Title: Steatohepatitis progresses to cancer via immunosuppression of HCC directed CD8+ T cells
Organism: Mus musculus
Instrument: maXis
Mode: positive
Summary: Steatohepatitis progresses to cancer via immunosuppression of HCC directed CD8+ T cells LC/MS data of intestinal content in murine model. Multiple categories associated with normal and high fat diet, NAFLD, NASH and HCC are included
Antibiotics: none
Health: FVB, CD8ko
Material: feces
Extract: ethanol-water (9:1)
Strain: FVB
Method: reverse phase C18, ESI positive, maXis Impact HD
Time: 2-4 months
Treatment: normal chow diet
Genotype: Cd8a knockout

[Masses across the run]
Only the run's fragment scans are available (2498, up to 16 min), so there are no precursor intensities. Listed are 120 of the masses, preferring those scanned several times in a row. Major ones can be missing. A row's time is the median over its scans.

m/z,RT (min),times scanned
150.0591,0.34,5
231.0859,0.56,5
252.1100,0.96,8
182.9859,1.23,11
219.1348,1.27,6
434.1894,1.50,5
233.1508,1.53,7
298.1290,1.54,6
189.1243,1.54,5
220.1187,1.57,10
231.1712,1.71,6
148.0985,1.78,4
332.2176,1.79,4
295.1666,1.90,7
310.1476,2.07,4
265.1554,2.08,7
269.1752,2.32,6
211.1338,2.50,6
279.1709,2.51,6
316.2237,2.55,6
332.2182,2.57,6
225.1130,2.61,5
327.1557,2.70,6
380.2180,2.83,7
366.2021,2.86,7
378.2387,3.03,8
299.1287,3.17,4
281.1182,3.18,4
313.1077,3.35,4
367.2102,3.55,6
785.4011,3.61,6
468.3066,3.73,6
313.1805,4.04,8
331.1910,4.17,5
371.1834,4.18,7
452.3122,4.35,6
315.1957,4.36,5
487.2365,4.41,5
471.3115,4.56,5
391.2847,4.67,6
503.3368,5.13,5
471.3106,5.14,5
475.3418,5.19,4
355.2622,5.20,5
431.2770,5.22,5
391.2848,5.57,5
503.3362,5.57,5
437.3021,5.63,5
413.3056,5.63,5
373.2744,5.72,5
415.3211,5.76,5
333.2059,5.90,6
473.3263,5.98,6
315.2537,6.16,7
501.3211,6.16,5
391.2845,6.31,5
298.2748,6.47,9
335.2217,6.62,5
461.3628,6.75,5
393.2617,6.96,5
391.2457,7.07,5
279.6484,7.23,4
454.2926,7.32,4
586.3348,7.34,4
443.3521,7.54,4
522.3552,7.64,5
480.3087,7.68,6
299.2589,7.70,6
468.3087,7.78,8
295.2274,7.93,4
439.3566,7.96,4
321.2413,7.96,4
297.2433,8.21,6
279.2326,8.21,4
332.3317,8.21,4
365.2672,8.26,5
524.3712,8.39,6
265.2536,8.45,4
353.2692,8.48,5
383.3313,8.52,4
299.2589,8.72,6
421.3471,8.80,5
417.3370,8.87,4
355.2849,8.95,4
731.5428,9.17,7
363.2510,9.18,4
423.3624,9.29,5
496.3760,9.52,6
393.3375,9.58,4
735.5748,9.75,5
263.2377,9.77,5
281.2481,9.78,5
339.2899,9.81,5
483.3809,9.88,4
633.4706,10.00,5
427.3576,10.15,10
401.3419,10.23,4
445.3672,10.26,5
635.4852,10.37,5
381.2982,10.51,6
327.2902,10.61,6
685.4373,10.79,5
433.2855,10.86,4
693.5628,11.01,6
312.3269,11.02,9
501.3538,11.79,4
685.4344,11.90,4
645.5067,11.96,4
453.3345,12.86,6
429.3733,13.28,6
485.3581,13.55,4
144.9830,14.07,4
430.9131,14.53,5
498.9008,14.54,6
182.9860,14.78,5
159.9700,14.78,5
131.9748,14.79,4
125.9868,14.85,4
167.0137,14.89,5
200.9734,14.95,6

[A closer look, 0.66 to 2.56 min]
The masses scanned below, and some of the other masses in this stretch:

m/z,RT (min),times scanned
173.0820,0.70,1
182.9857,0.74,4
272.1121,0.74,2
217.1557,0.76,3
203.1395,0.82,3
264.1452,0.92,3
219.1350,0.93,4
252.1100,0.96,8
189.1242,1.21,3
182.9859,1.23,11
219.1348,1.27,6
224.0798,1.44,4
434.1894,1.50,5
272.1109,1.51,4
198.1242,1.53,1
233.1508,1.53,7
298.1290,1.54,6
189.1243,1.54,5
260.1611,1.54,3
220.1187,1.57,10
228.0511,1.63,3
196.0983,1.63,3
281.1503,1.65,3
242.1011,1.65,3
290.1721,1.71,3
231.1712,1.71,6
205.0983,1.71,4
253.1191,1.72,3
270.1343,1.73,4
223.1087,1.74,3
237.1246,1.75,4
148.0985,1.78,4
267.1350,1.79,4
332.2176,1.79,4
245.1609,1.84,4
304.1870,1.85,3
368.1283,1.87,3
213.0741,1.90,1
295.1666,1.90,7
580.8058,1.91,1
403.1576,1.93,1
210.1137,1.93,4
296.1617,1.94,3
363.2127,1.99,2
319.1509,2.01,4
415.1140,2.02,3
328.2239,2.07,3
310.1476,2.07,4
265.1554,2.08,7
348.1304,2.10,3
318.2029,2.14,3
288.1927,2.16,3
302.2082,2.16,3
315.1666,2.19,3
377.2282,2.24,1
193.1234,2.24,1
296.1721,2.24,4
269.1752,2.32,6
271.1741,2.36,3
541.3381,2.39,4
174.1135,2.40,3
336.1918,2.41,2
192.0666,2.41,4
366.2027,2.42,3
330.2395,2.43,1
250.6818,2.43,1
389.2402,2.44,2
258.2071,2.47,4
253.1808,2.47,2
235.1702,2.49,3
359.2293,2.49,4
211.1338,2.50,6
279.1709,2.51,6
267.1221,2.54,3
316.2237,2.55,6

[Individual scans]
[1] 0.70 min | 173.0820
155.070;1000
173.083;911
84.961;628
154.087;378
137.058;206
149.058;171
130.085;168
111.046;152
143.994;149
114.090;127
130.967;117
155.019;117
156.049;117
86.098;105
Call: No formula scored well. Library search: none.

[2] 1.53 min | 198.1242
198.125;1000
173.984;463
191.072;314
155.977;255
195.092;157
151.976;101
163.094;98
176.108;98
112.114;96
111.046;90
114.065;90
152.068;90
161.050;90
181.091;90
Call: Low-mass fragments fit 114.065 C4H8N3O+. No formula scored well. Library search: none.

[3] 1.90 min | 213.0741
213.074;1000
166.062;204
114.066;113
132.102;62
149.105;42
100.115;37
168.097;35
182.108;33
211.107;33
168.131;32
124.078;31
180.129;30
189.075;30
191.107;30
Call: No formula scored well. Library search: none.

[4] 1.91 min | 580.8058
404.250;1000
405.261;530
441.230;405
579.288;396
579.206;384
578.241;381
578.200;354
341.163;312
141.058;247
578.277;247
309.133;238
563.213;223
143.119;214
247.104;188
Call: Low-mass fragments fit 143.119 C7H15N2O+. No formula scored well. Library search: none.

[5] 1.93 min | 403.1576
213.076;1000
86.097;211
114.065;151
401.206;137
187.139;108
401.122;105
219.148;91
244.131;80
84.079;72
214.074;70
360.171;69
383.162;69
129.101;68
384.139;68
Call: Low-mass fragments fit 114.065 C4H8N3O+, 86.097 C5H12N+. No formula scored well. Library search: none.

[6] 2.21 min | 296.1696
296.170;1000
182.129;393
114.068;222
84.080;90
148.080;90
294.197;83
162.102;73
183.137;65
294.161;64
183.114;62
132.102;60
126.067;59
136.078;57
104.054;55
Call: [M+H]+ of C15H22N2O4; a weak lead is H-Tyr-Leu-OH, CC(C)CC(NC(=O)C(N)Cc1ccc(O)cc1)C(=O)O or something close to it. What was isolated is the M+1 isotope of that ion.

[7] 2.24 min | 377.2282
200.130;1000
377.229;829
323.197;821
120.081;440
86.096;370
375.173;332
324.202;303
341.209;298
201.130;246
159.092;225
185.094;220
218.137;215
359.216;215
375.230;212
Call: Ion C17H33N2O7+, likely [M+H]+ of C17H32N2O7; structure open. This scan alone may not settle the call.
Fragment ions: 86.096 C5H12N+; 120.081 C8H10N+; 159.092 C10H11N2+; 218.137 C10H20NO4+; 323.197 C17H27N2O4+; 341.209 C17H29N2O5+; 359.216 C17H31N2O6+; 377.229 C17H33N2O7+ (precursor)

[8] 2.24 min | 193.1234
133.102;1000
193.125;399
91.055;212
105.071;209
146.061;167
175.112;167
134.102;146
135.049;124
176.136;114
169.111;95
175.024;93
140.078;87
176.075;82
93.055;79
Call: Ion C12H17O2+, likely [M+H]+ of C12H16O2; structure open.
Structure candidates for C12H16O2 [M+H]+, most likely first: 0.13 Dimethylbenzylcarbinyl acetate, CC(=O)OC(C)(C)Cc1ccccc1; 0.87 something else
Fragment ions: 91.055 C7H7+; 105.071 C8H9+; 133.102 C10H13+; 175.112 C12H15O+; 193.125 C12H17O2+ (precursor)

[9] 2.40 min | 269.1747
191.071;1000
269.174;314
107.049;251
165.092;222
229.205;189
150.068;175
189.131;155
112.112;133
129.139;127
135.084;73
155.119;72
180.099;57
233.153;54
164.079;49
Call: Best ion formula, uncertain: C15H25O4+. This scan alone may not settle the call. Much of the strong signal is not assigned to this ion.

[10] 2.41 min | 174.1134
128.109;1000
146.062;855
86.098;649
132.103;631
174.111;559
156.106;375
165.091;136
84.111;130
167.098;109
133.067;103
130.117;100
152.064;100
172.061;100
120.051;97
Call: Precursor loses C2H2O to 132.103, CH2O2 to 128.109. Low-mass fragments fit 128.109 C7H14NO+. No formula scored well. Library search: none.

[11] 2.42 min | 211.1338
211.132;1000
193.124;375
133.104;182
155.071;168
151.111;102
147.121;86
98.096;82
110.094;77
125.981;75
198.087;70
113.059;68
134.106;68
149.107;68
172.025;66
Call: The ion is C12H19O3+.

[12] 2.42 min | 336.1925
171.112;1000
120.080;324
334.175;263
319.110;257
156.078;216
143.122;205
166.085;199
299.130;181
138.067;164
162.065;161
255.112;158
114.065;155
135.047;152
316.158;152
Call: Best ion formula, uncertain: C17H26N3O4+.

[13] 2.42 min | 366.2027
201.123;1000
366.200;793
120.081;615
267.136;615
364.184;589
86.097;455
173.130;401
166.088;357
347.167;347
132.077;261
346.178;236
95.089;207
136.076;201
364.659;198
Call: Best ion formula, uncertain: C18H28N3O5+.
Structure candidates for C18H27N3O5 [M+H]+, most likely first: 0.14 Ser-Leu-Phe, CC(C)CC(NC(=O)C(N)CO)C(=O)NC(Cc1ccccc1)C(=O)O; 0.10 Leu-Ser-Phe, CC(C)CC(N)C(=O)NC(CO)C(=O)NC(Cc1ccccc1)C(=O)O; 0.10 Ser-Ile-Phe, CCC(C)C(NC(=O)C(N)CO)C(=O)NC(Cc1ccccc1)C(=O)O; 0.07 CC(C)CC(NC(=O)C(O)CN)C(=O)NC(Cc1ccccc1)C(=O)O; 0.59 something else
Fragment ions: 86.097 C5H12N+; 120.081 C8H10N+; 132.077 C4H10N3O2+; 136.076 C8H10NO+; 173.130 C8H17N2O2+; 201.123 C9H17N2O3+; 366.200 C18H28N3O5+ (precursor)

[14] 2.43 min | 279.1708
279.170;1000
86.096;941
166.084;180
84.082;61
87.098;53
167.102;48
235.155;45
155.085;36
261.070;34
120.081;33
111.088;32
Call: Ion C15H23N2O3+, likely [M+H]+ of C15H22N2O3; structure open. This scan alone may not settle the call.
Structure candidates for C15H22N2O3 [M+H]+, most likely first: 0.06 H-Leu-Phe-OH, CC(C)CC(N)C(=O)NC(Cc1ccccc1)C(=O)O; 0.06 H-Ile-Phe, CCC(C)C(N)C(=O)NC(Cc1ccccc1)C(=O)O; 0.88 something else
Fragment ions: 84.082 C5H10N+; 86.096 C5H12N+; 279.170 C15H23N2O3+ (precursor)

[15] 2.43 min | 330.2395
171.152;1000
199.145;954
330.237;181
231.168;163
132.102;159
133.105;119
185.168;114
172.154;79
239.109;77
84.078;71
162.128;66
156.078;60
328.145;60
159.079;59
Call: The ion is C16H32N3O4+. This scan alone may not settle the call.

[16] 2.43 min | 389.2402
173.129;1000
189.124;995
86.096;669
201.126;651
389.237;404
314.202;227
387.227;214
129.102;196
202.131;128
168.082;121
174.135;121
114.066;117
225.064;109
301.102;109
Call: Best ion formula, uncertain: C17H33N4O6+.
Structure candidates for C17H32N4O6 [M+H]+, most likely first: 0.08 CCC(C)C(NC(=O)C(N)CO)C(=O)NC(C(=O)NC(C)C(=O)O)C(C)C; 0.03 CCC(C)C(NC(=O)C(N)CO)C(=O)NC(C(=O)NCC(=O)O)C(C)CC (in silico); 0.89 something else
Fragment ions: 86.096 C5H12N+; 114.066 C4H8N3O+; 129.102 C6H13N2O+; 168.082 C12H10N+; 173.129 C8H17N2O2+; 189.124 C8H17N2O3+; 389.237 C17H33N4O6+ (precursor)

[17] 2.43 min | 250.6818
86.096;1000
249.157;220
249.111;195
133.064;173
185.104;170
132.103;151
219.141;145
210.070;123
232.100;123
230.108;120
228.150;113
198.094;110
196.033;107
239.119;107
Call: No formula scored well. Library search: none.

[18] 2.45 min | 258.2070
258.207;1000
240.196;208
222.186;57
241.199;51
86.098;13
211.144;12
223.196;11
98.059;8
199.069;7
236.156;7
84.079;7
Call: Ion C14H28NO3+, likely [M+H]+ of C14H27NO3; structure open. This scan alone may not settle the call.
Fragment ions: 86.098 C5H12N+; 222.186 C14H24NO+; 240.196 C14H26NO2+; 258.207 C14H28NO3+ (precursor)

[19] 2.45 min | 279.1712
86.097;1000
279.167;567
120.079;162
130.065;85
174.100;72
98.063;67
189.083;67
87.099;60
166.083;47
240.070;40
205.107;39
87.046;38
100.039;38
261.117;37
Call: Low-mass fragments fit 86.097 C5H12N+. Tentative formulas, best first: C15H23N2O3+, score 0.32. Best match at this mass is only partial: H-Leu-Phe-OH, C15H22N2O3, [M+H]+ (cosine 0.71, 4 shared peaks).

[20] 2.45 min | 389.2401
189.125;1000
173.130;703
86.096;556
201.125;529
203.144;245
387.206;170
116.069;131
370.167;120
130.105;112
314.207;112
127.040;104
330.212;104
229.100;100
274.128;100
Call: Best ion formula, uncertain: C17H33N4O6+. This scan alone may not settle the call.
Structure candidates for C17H32N4O6 [M+H]+, most likely first: 0.10 CCC(C)C(NC(=O)C(N)CO)C(=O)NC(C(=O)NC(C)C(=O)O)C(C)C; 0.90 something else
Fragment ions: 86.096 C5H12N+; 127.040 C6H7O3+; 173.130 C8H17N2O2+; 189.125 C8H17N2O3+; 201.125 C9H17N2O3+; 203.144 C14H19O+; 314.207 C15H28N3O4+

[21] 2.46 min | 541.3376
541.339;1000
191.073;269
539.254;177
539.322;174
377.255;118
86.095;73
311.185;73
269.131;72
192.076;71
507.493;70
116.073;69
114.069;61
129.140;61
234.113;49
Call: Ion C30H45N4O5+, likely [M+H]+ of C30H44N4O5; structure open. This scan alone may not settle the call.
Fragment ions: 86.095 C5H12N+; 129.140 C7H17N2+; 234.113 C13H16NO3+; 377.255 C20H33N4O3+; 541.339 C30H45N4O5+ (precursor)

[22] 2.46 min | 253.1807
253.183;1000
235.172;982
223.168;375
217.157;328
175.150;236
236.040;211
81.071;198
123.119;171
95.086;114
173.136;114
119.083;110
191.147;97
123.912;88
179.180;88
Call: Precursor loses H2O to 235.172. Low-mass fragments fit 123.119 C9H15+, 95.086 C7H11+, 81.071 C6H9+. No formula scored well. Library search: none.

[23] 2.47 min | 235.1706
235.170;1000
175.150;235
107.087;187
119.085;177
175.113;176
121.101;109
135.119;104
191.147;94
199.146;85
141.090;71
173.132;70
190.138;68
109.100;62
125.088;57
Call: Precursor loses C2H4O2 to 175.150. Low-mass fragments fit 107.087 C8H11+. No formula scored well. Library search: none.

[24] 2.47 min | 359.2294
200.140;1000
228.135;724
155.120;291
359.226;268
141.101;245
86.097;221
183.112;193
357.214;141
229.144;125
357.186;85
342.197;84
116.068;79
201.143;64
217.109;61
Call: [M+H]+ of C16H30N4O5; a weak lead is Asn-Leu-Ile, CCC(C)C(NC(=O)C(CC(C)C)NC(=O)C(N)CC(N)=O)C(=O)O or something close to it. Class: Polypeptides.
Fragment ions: 86.097 C5H12N+; 141.101 C7H13N2O+; 155.120 C8H15N2O+; 183.112 C9H15N2O2+; 200.140 C9H18N3O2+; 217.109 C10H17O5+; 228.135 C10H18N3O3+; 359.226 C16H31N4O5+ (precursor)

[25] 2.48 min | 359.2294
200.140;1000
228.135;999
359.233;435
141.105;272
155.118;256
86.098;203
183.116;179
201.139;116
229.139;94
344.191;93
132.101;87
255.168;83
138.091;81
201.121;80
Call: [M+H]+ of C16H30N4O5; a weak lead is Asn-Leu-Ile, CCC(C)C(NC(=O)C(CC(C)C)NC(=O)C(N)CC(N)=O)C(=O)O or something close to it.
Fragment ions: 86.098 C5H12N+; 138.091 C8H12NO+; 155.118 C8H15N2O+; 183.116 C14H15+; 200.140 C9H18N3O2+; 201.139 C13H17N2+; 228.135 C10H18N3O3+; 255.168 C8H23N4O5+; 359.233 C16H31N4O5+ (precursor)

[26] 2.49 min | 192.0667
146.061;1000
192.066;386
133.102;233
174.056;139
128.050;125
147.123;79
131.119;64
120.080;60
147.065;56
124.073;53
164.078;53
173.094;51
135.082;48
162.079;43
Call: Ion C10H10NO3+, likely [M+H]+ of C10H9NO3; structure open. This scan alone may not settle the call.
Structure candidates for C10H9NO3 [M+H]+, most likely first: 0.35 (2-oxo-2,3-dihydro-1H-indol-3-yl)acetic acid, O=C(O)CC1C(O)=Nc2ccccc21; 0.65 something else
Fragment ions: 120.080 C8H10N+; 128.050 C9H6N+; 146.061 C9H8NO+; 174.056 C10H8NO2+; 192.066 C10H10NO3+ (precursor)

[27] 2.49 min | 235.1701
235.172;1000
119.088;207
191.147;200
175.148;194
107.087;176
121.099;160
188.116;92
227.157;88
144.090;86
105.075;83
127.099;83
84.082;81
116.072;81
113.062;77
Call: Precursor loses C2H4O2 to 175.148. Low-mass fragments fit 84.082 C5H10N+. No formula scored well. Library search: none.

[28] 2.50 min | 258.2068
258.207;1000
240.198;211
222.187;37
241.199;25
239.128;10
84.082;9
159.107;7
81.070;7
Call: Ion C14H28NO3+, likely [M+H]+ of C14H27NO3; structure open.
Structure candidates for C14H27NO3 [M+H]+, most likely first: 0.21 CC1NC(CCCCCCCC(=O)O)CCC1O; 0.79 something else
Fragment ions: 84.082 C5H10N+; 222.187 C14H24NO+; 240.198 C14H26NO2+; 258.207 C14H28NO3+ (precursor)

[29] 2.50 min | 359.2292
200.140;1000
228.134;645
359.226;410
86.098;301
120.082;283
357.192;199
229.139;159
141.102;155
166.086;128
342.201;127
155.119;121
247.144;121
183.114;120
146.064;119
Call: [M+H]+ of C16H30N4O5; a weak lead is Asn-Leu-Ile, CCC(C)C(NC(=O)C(CC(C)C)NC(=O)C(N)CC(N)=O)C(=O)O or something close to it.
Fragment ions: 86.098 C5H12N+; 120.082 C8H10N+; 141.102 C7H13N2O+; 155.119 C8H15N2O+; 183.114 C9H15N2O2+; 200.140 C9H18N3O2+; 228.134 C10H18N3O3+; 247.144 C14H19N2O2+; 342.201 C16H28N3O5+; 359.226 C16H31N4O5+ (precursor)

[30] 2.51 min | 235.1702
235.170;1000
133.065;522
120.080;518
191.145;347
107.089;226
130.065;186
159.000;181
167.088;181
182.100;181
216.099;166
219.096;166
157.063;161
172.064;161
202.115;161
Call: No formula scored well. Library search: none.

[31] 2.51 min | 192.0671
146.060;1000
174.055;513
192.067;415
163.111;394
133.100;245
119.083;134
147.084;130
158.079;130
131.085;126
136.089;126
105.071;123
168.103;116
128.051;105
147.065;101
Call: Ion C10H10NO3+, likely [M+H]+ of C10H9NO3; structure open.
Fragment ions: 105.071 C8H9+; 146.060 C9H8NO+; 174.055 C10H8NO2+; 192.067 C10H10NO3+ (precursor)

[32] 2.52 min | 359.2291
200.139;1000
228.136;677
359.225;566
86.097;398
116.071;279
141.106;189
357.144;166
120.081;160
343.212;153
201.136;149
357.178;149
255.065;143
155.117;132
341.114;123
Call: Low-mass fragments fit 120.081 C8H10N+, 116.071 C5H10NO2+, 86.097 C5H12N+. No formula scored well. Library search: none.

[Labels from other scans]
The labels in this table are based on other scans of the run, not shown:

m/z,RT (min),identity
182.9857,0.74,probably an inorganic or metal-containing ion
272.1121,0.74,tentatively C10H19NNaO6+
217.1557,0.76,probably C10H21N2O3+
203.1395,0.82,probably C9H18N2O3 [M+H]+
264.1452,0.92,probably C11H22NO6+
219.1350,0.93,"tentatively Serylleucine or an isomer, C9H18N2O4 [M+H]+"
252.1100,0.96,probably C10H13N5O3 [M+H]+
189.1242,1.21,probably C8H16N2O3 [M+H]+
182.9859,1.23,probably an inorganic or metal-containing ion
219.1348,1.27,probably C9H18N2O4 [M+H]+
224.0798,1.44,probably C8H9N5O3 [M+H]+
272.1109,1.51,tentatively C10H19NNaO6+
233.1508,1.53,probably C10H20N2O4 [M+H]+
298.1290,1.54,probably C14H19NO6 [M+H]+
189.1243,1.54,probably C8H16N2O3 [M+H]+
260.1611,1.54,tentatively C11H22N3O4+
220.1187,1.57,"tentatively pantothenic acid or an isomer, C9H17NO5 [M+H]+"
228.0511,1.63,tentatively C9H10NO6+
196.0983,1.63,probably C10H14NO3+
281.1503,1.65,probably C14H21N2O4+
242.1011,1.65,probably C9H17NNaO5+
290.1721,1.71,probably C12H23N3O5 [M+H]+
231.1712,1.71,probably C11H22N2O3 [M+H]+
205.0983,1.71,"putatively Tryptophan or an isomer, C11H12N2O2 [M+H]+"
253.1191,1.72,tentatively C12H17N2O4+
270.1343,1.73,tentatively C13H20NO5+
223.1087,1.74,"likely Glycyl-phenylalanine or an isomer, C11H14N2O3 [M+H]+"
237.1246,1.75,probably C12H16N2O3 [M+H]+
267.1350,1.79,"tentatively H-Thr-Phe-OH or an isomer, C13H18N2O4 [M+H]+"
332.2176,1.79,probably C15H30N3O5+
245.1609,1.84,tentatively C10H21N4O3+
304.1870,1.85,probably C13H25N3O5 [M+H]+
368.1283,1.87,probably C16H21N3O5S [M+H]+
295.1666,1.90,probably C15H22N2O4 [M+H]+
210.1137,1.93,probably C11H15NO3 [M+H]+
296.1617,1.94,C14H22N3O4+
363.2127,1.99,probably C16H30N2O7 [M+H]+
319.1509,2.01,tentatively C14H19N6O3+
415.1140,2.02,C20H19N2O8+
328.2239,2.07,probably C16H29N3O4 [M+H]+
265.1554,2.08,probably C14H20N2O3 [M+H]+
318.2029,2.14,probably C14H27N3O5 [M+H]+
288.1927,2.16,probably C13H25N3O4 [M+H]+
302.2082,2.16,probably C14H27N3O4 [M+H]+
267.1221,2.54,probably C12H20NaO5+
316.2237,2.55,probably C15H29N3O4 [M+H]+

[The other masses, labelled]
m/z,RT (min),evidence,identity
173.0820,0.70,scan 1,no label
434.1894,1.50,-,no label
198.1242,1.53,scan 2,no label
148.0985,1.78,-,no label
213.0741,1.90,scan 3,no label
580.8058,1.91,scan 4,no label
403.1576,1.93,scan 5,no label
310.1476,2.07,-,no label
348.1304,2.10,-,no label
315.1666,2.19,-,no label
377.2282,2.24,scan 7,probably C17H32N2O7 [M+H]+
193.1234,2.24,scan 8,probably C12H16O2 [M+H]+
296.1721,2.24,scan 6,perhaps an isotope peak of C15H23N2O4+
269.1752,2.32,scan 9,tentatively C15H25O4+ (the spectrum may be mixed)
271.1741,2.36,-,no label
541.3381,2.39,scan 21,probably C30H44N4O5 [M+H]+
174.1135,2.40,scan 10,no label
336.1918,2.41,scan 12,tentatively C17H26N3O4+
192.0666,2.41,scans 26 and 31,probably C10H9NO3 [M+H]+
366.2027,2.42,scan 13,tentatively C18H28N3O5+
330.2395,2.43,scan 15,probably C16H32N3O4+
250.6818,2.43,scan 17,no label
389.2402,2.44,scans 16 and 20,tentatively C17H33N4O6+
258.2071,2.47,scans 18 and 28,probably C14H27NO3 [M+H]+
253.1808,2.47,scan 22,no label
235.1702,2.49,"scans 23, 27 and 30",no label
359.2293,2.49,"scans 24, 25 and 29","tentatively Asn-Leu-Ile or an isomer, C16H30N4O5 [M+H]+"
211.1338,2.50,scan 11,probably C12H19O3+
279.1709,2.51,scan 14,probably C15H22N2O3 [M+H]+